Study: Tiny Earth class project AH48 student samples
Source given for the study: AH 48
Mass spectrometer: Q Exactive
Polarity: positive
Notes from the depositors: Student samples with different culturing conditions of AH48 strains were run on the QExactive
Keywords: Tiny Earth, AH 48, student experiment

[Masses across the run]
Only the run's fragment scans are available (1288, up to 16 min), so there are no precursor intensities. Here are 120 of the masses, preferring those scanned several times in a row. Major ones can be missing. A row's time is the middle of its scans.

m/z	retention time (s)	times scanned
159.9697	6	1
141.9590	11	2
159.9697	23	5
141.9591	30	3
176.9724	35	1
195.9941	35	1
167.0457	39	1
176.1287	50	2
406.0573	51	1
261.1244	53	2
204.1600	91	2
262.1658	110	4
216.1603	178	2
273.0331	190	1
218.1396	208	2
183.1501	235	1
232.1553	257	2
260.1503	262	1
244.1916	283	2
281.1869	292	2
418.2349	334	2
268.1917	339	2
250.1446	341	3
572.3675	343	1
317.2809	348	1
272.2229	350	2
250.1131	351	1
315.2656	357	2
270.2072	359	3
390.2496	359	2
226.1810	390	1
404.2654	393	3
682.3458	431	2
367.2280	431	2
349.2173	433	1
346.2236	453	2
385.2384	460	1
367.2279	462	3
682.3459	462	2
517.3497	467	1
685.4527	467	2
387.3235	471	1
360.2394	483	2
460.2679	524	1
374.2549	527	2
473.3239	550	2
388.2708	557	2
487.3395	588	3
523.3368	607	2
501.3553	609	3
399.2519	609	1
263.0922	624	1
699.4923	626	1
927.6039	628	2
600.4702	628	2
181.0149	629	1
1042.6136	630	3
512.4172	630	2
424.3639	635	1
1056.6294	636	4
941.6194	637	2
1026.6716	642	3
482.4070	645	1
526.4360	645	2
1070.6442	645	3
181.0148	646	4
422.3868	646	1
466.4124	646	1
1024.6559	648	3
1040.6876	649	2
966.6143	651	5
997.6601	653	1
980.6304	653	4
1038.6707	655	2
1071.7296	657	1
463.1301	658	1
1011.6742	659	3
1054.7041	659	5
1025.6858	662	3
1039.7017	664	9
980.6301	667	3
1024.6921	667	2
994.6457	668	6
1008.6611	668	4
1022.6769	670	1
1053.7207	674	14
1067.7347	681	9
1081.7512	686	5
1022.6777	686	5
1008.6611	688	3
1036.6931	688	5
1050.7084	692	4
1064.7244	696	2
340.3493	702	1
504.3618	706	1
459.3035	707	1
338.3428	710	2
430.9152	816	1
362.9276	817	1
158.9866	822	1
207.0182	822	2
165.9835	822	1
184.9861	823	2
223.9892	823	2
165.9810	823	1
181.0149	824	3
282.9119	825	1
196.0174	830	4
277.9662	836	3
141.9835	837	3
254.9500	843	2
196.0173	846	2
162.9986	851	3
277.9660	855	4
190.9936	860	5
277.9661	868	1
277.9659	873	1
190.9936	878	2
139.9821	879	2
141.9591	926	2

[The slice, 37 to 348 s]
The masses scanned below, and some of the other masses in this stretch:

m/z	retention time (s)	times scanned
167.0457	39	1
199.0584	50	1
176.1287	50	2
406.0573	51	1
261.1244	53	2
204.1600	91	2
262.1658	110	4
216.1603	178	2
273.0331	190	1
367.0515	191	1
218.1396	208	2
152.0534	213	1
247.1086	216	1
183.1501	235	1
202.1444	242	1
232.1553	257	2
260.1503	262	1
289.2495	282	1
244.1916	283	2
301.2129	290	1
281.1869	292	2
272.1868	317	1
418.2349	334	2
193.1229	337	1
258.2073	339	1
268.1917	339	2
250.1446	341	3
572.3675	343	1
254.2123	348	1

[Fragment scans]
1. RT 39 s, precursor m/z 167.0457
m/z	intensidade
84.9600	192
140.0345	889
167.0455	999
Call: C7H7N2O3+; most likely C7H6N2O3 as [M+H]+. No structure assigned. Confidence 1.00. Likely class: Pyridines and derivatives.
Candidates for C7H6N2O3 [M+H]+, with the chance of each: 6-carbamoylpyridine-2-carboxylic acid, NC(=O)c1cccc(C(=O)O)n1: 12%; 2-carbamoylpyridine-4-carboxylic acid, NC(=O)c1cc(C(=O)O)ccn1: 8%; other: 80%
Peak formulas, by exact mass: 167.0455 = C7H7N2O3+ precursor; 140.0345 = C6H6NO3+ loss of HCN

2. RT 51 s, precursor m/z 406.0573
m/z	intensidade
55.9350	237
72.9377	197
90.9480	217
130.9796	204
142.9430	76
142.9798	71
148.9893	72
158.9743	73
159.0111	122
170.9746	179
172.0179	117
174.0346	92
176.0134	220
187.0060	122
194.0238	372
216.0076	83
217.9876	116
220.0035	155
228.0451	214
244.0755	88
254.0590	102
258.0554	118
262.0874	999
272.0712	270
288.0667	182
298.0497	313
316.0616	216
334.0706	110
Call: Ion formula probably C21H12NO8+.

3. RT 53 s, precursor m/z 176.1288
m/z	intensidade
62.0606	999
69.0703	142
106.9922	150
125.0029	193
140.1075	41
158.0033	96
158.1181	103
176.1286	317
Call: C8H18NO3+; most likely C8H17NO3 as [M+H]+. No structure assigned. Confidence 0.97. Likely class: Organonitrogen compounds.
Peak formulas, by exact mass: 176.1286 = C8H18NO3+ precursor; 158.1181 = C8H16NO2+ loss of H2O; 140.1075 = C8H14NO+ loss of 2 H2O; 69.0703 = C5H9+; 62.0606 = C2H8NO+

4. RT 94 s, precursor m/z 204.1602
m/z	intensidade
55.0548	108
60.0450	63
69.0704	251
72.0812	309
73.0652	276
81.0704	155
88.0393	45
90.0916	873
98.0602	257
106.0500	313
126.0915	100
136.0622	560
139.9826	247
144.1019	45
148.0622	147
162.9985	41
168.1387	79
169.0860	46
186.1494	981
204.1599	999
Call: C10H22NO3+; most likely C10H21NO3 as [M+H]+. No structure assigned. Confidence 0.99.
Candidates for C10H21NO3 [M+H]+, with the chance of each: 6-hydroxy-N-(4-hydroxybutyl)hexanamide, O=C(CCCCCO)NCCCCO: 18%; other: 82%
Peak formulas, by exact mass: 204.1599 = C10H22NO3+ precursor; 186.1494 = C10H20NO2+ loss of H2O; 168.1387 = C10H18NO+ loss of 2 H2O; 144.1019 = C7H14NO2+ loss of C3H8O; 126.0915 = C7H12NO+; 106.0500 = C3H8NO3+ loss of C7H14; 98.0602 = C5H8NO+; 90.0916 = C4H12NO+; 88.0393 = C3H6NO2+; 81.0704 = C6H9+; 73.0652 = C4H9O+; 72.0812 = C4H10N+; 69.0704 = C5H9+; 60.0450 = C2H6NO+; 55.0548 = C4H7+

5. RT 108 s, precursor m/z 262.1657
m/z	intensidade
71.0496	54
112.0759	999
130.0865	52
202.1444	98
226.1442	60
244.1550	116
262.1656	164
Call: C12H24NO5+; most likely C12H23NO5 as [M+H]+. No structure assigned. Confidence 0.93.
Peak formulas, by exact mass: 262.1656 = C12H24NO5+ precursor; 244.1550 = C12H22NO4+ loss of H2O; 226.1442 = C12H20NO3+ loss of 2 H2O; 202.1444 = C10H20NO3+ loss of C2H4O2; 130.0865 = C6H12NO2+; 112.0759 = C6H10NO+; 71.0496 = C4H7O+

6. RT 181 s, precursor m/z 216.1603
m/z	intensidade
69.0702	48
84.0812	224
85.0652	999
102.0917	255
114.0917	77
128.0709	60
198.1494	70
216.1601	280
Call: C11H22NO3+; most likely C11H21NO3 as [M+H]+. No structure assigned. Confidence 0.98.
Peak formulas, by exact mass: 216.1601 = C11H22NO3+ precursor; 198.1494 = C11H20NO2+ loss of H2O; 128.0709 = C6H10NO2+ loss of C5H12O; 114.0917 = C6H12NO+; 102.0917 = C5H12NO+; 85.0652 = C5H9O+; 84.0812 = C5H10N+; 69.0702 = C5H9+

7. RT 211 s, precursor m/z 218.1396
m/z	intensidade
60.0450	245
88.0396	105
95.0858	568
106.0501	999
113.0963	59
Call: Composition C10H20NO4+; not identified further. Confidence 1.00. Likely class: Carboxylic acids and derivatives.
Peak formulas, by exact mass: 113.0963 = C7H13O+; 106.0501 = C3H8NO3+; 95.0858 = C7H11+; 88.0396 = C3H6NO2+; 60.0450 = C2H6NO+

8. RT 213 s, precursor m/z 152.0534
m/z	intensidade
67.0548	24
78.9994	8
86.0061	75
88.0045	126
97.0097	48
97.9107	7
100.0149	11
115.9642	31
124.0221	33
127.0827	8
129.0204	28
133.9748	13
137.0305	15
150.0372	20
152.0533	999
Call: Ion formula probably C8H10NS+.

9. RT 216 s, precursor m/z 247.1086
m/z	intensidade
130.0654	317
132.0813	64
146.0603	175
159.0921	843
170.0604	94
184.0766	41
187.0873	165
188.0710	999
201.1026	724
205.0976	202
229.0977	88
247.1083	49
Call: Putatively N-Acetyltryptophan (C13H14N2O3, [M+H]+): CC(=O)NC(Cc1c[nH]c2ccccc12)C(=O)O. Belongs to Organic acids and derivatives > Carboxylic acids and derivatives.
Peak formulas, by exact mass: 247.1083 = C13H15N2O3+ precursor; 229.0977 = C13H13N2O2+ loss of H2O; 205.0976 = C11H13N2O2+ loss of C2H2O; 201.1026 = C12H13N2O+ loss of CH2O2; 188.0710 = C11H10NO2+ (*C(Cc1c[nH]c2ccccc12)C(=O)O); 187.0873 = C11H11N2O+ loss of C2H4O2; 184.0766 = C12H10NO+ loss of CH5NO2; 170.0604 = C11H8NO+ loss of C2H7NO2; 159.0921 = C10H11N2+ tryptophan immonium; 146.0603 = C9H8NO+; 132.0813 = C9H10N+ (*Cc1c[nH]c2ccccc12); 130.0654 = C9H8N+ indolylmethyl (quinolinium)

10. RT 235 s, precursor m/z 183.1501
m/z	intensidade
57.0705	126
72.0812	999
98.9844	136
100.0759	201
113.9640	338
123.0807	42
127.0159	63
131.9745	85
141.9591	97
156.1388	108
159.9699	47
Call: C10H19N2O+; most likely C10H18N2O as [M+H]+. No structure assigned. Confidence 0.94.
Peak formulas, by exact mass: 156.1388 = C9H18NO+ loss of HCN; 123.0807 = C8H11O+ loss of C2H8N2; 100.0759 = C5H10NO+ loss of C5H9N; 72.0812 = C4H10N+; 57.0705 = C4H9+

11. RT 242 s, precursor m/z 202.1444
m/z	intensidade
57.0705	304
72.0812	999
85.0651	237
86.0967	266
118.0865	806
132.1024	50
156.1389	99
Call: C10H20NO3+; most likely C10H19NO3 as [M+H]+. No structure assigned. Confidence 0.97. Likely class: Carboxylic acids and derivatives.
Peak formulas, by exact mass: 156.1389 = C9H18NO+ loss of CH2O2; 132.1024 = C6H14NO2+ loss of C4H6O; 118.0865 = C5H12NO2+ loss of C5H8O; 86.0967 = C5H12N+; 85.0651 = C5H9O+; 72.0812 = C4H10N+; 57.0705 = C4H9+

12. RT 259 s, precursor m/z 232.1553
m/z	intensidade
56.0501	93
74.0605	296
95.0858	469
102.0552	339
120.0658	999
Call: Composition C11H22NO4+; not identified further. Confidence 1.00. Likely class: Carboxylic acids and derivatives.
Peak formulas, by exact mass: 120.0658 = C4H10NO3+; 102.0552 = C4H8NO2+; 95.0858 = C7H11+; 74.0605 = C3H8NO+; 56.0501 = C3H6N+

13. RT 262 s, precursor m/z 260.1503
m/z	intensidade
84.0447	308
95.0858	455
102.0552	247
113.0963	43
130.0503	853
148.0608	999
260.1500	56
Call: C12H22NO5+; most likely C12H21NO5 as [M+H]+. No structure assigned. Confidence 0.99. Likely class: Carboxylic acids and derivatives.
Candidates for C12H21NO5 [M+H]+, with the chance of each: CC(C)CCCC(=O)NC(CCC(=O)O)C(=O)O (in silico): 13%; Glu-C7:0, CCCCCCC(=O)NC(CCC(=O)O)C(=O)O (in silico): 4%; CCC(C)CCC(=O)NC(CCC(=O)O)C(=O)O (in silico): 3%; other: 80%
Peak formulas, by exact mass: 260.1500 = C12H22NO5+ precursor; 148.0608 = C5H10NO4+; 130.0503 = C5H8NO3+; 113.0963 = C7H13O+; 102.0552 = C4H8NO2+; 95.0858 = C7H11+; 84.0447 = C4H6NO+

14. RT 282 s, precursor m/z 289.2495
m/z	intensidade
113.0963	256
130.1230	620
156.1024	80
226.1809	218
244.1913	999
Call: Ion formula probably C15H33N2O3+. Confidence 0.86.
Peak formulas, by exact mass: 244.1913 = C13H26NO3+ loss of C2H7N; 226.1809 = C13H24NO2+; 156.1024 = C8H14NO2+; 130.1230 = C7H16NO+; 113.0963 = C7H13O+

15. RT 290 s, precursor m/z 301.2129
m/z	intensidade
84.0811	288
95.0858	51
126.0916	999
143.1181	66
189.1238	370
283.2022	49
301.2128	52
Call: C15H29N2O4+; most likely C15H28N2O4 as [M+H]+. No structure assigned. Confidence 0.92. Likely class: Carboxylic acids and derivatives.
Candidates for C15H28N2O4 [M+H]+, with the chance of each: CCCCCCC(=O)NC(CCCCNC(C)=O)C(=O)O (in silico): 9%; CCCCCCC(=O)NCCCCC(NC(C)=O)C(=O)O (in silico): 5%; other: 86%
Peak formulas, by exact mass: 301.2128 = C15H29N2O4+ precursor; 283.2022 = C15H27N2O3+ loss of H2O; 189.1238 = C8H17N2O3+; 143.1181 = C7H15N2O+; 126.0916 = C7H12NO+; 95.0858 = C7H11+; 84.0811 = C5H10N+

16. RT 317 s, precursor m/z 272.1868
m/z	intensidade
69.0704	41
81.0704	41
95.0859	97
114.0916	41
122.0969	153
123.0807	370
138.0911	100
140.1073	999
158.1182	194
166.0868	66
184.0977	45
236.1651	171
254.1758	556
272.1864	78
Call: C14H26NO4+; most likely C14H25NO4 as [M+H]+. No structure assigned. Confidence 0.90.
Peak formulas, by exact mass: 272.1864 = C14H26NO4+ precursor; 254.1758 = C14H24NO3+ loss of H2O; 236.1651 = C14H22NO2+ loss of 2 H2O; 184.0977 = C9H14NO3+ loss of C5H12O; 158.1182 = C8H16NO2+; 140.1073 = C8H14NO+; 138.0911 = C8H12NO+; 123.0807 = C8H11O+; 122.0969 = C8H12N+; 114.0916 = C6H12NO+; 95.0859 = C7H11+; 81.0704 = C6H9+; 69.0704 = C5H9+

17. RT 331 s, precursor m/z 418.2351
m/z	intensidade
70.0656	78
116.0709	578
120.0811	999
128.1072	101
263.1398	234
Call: C22H32N3O5+; most likely C22H31N3O5 as [M+H]+. No structure assigned. Confidence 1.00.
Candidates for C22H31N3O5 [M+H]+, with the chance of each: CCC(C)C(NC(C)=O)C(=O)NC(Cc1ccccc1)C(=O)N1CCCC1C(=O)O (in silico): 11%; CC(=O)NC(CC(C)C)C(=O)NC(Cc1ccccc1)C(=O)N1CCCC1C(=O)O (in silico): 10%; other: 79%
Peak formulas, by exact mass: 263.1398 = C14H19N2O3+; 128.1072 = C7H14NO+; 120.0811 = C8H10N+; 116.0709 = C5H10NO2+; 70.0656 = C4H8N+

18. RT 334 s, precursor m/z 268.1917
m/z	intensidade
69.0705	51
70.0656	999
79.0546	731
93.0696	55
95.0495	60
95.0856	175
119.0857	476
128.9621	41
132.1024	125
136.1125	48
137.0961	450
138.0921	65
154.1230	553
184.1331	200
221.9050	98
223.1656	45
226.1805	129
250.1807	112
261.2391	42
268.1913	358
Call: Composition C15H26NO3+; not identified further. Confidence 1.00.
Peak formulas, by exact mass: 268.1913 = C15H26NO3+ precursor; 250.1807 = C15H24NO2+ loss of H2O; 226.1805 = C13H24NO2+ loss of C2H2O; 184.1331 = C10H18NO2+ loss of C5H8O; 154.1230 = C9H16NO+; 138.0921 = C8H12NO+; 137.0961 = C9H13O+; 136.1125 = C9H14N+; 132.1024 = C6H14NO2+; 119.0857 = C9H11+; 95.0856 = C7H11+; 95.0495 = C6H7O+; 93.0696 = C7H9+; 79.0546 = C6H7+; 70.0656 = C4H8N+; 69.0705 = C5H9+

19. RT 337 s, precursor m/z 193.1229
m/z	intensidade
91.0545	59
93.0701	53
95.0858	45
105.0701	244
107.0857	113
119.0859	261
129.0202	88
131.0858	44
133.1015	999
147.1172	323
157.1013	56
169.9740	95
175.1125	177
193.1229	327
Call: Composition C12H17O2+; not identified further. Confidence 1.00.
Peak formulas, by exact mass: 193.1229 = C12H17O2+ precursor; 175.1125 = C12H15O+ loss of H2O; 157.1013 = C12H13+ loss of 2 H2O; 147.1172 = C11H15+ loss of CH2O2; 133.1015 = C10H13+ loss of C2H4O2; 131.0858 = C10H11+ loss of C2H6O2; 119.0859 = C9H11+ loss of C3H6O2; 107.0857 = C8H11+ loss of C4H6O2; 105.0701 = C8H9+ loss of C4H8O2; 95.0858 = C7H11+ loss of C5H6O2; 93.0701 = C7H9+; 91.0545 = C7H7+

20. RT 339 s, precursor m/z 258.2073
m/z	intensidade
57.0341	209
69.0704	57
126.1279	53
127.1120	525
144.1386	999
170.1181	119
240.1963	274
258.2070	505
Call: C14H28NO3+; most likely C14H27NO3 as [M+H]+. No structure assigned. Confidence 0.98.
Peak formulas, by exact mass: 258.2070 = C14H28NO3+ precursor; 240.1963 = C14H26NO2+ loss of H2O; 170.1181 = C9H16NO2+ loss of C5H12O; 144.1386 = C8H18NO+; 127.1120 = C8H15O+; 126.1279 = C8H16N+; 69.0704 = C5H9+; 57.0341 = C3H5O+

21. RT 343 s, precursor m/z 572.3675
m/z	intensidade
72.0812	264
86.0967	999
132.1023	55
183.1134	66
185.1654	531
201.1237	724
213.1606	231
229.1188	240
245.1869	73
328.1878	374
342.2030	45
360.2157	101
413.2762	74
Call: C27H50N5O8+; most likely C27H49N5O8 as [M+H]+. No structure assigned. Confidence 0.99.
Peak formulas, by exact mass: 413.2762 = C20H37N4O5+; 342.2030 = C16H28N3O5+; 328.1878 = C15H26N3O5+; 245.1869 = C12H25N2O3+; 229.1188 = C10H17N2O4+; 213.1606 = C11H21N2O2+; 201.1237 = C9H17N2O3+; 185.1654 = C10H21N2O+; 183.1134 = C9H15N2O2+; 132.1023 = C6H14NO2+; 86.0967 = C5H12N+; 72.0812 = C4H10N+

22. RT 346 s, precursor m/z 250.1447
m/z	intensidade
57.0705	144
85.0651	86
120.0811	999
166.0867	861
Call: Composition C14H20NO3+; not identified further. Confidence 1.00. Likely class: Carboxylic acids and derivatives.
Peak formulas, by exact mass: 166.0867 = C9H12NO2+ loss of C5H8O; 120.0811 = C8H10N+; 85.0651 = C5H9O+; 57.0705 = C4H9+

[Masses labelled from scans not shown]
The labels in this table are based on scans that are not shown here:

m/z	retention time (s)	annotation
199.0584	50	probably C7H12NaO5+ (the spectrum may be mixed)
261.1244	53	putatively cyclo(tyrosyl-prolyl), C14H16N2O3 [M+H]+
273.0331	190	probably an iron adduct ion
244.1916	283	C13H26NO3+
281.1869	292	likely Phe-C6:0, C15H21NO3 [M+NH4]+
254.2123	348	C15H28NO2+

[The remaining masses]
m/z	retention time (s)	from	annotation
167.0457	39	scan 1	probably C7H6N2O3 [M+H]+
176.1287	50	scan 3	probably C8H17NO3 [M+H]+
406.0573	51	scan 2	tentatively C21H12NO8+
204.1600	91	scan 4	probably C10H21NO3 [M+H]+
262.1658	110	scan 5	probably C12H23NO5 [M+H]+
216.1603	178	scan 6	probably C11H21NO3 [M+H]+
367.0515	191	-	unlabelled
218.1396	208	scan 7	C10H20NO4+
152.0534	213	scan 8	tentatively C8H10NS+
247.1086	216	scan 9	putatively N-Acetyltryptophan, C13H14N2O3 [M+H]+
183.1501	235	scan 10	probably C10H18N2O [M+H]+
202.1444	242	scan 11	probably C10H19NO3 [M+H]+
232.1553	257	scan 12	C11H22NO4+
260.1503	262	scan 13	probably C12H21NO5 [M+H]+
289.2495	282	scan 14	tentatively C15H33N2O3+
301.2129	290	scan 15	probably C15H28N2O4 [M+H]+
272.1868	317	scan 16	probably C14H25NO4 [M+H]+
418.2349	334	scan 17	probably C22H31N3O5 [M+H]+
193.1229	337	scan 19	C12H17O2+
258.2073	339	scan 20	probably C14H27NO3 [M+H]+
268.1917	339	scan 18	C15H26NO3+
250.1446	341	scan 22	C14H20NO3+
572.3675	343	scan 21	probably C27H49N5O8 [M+H]+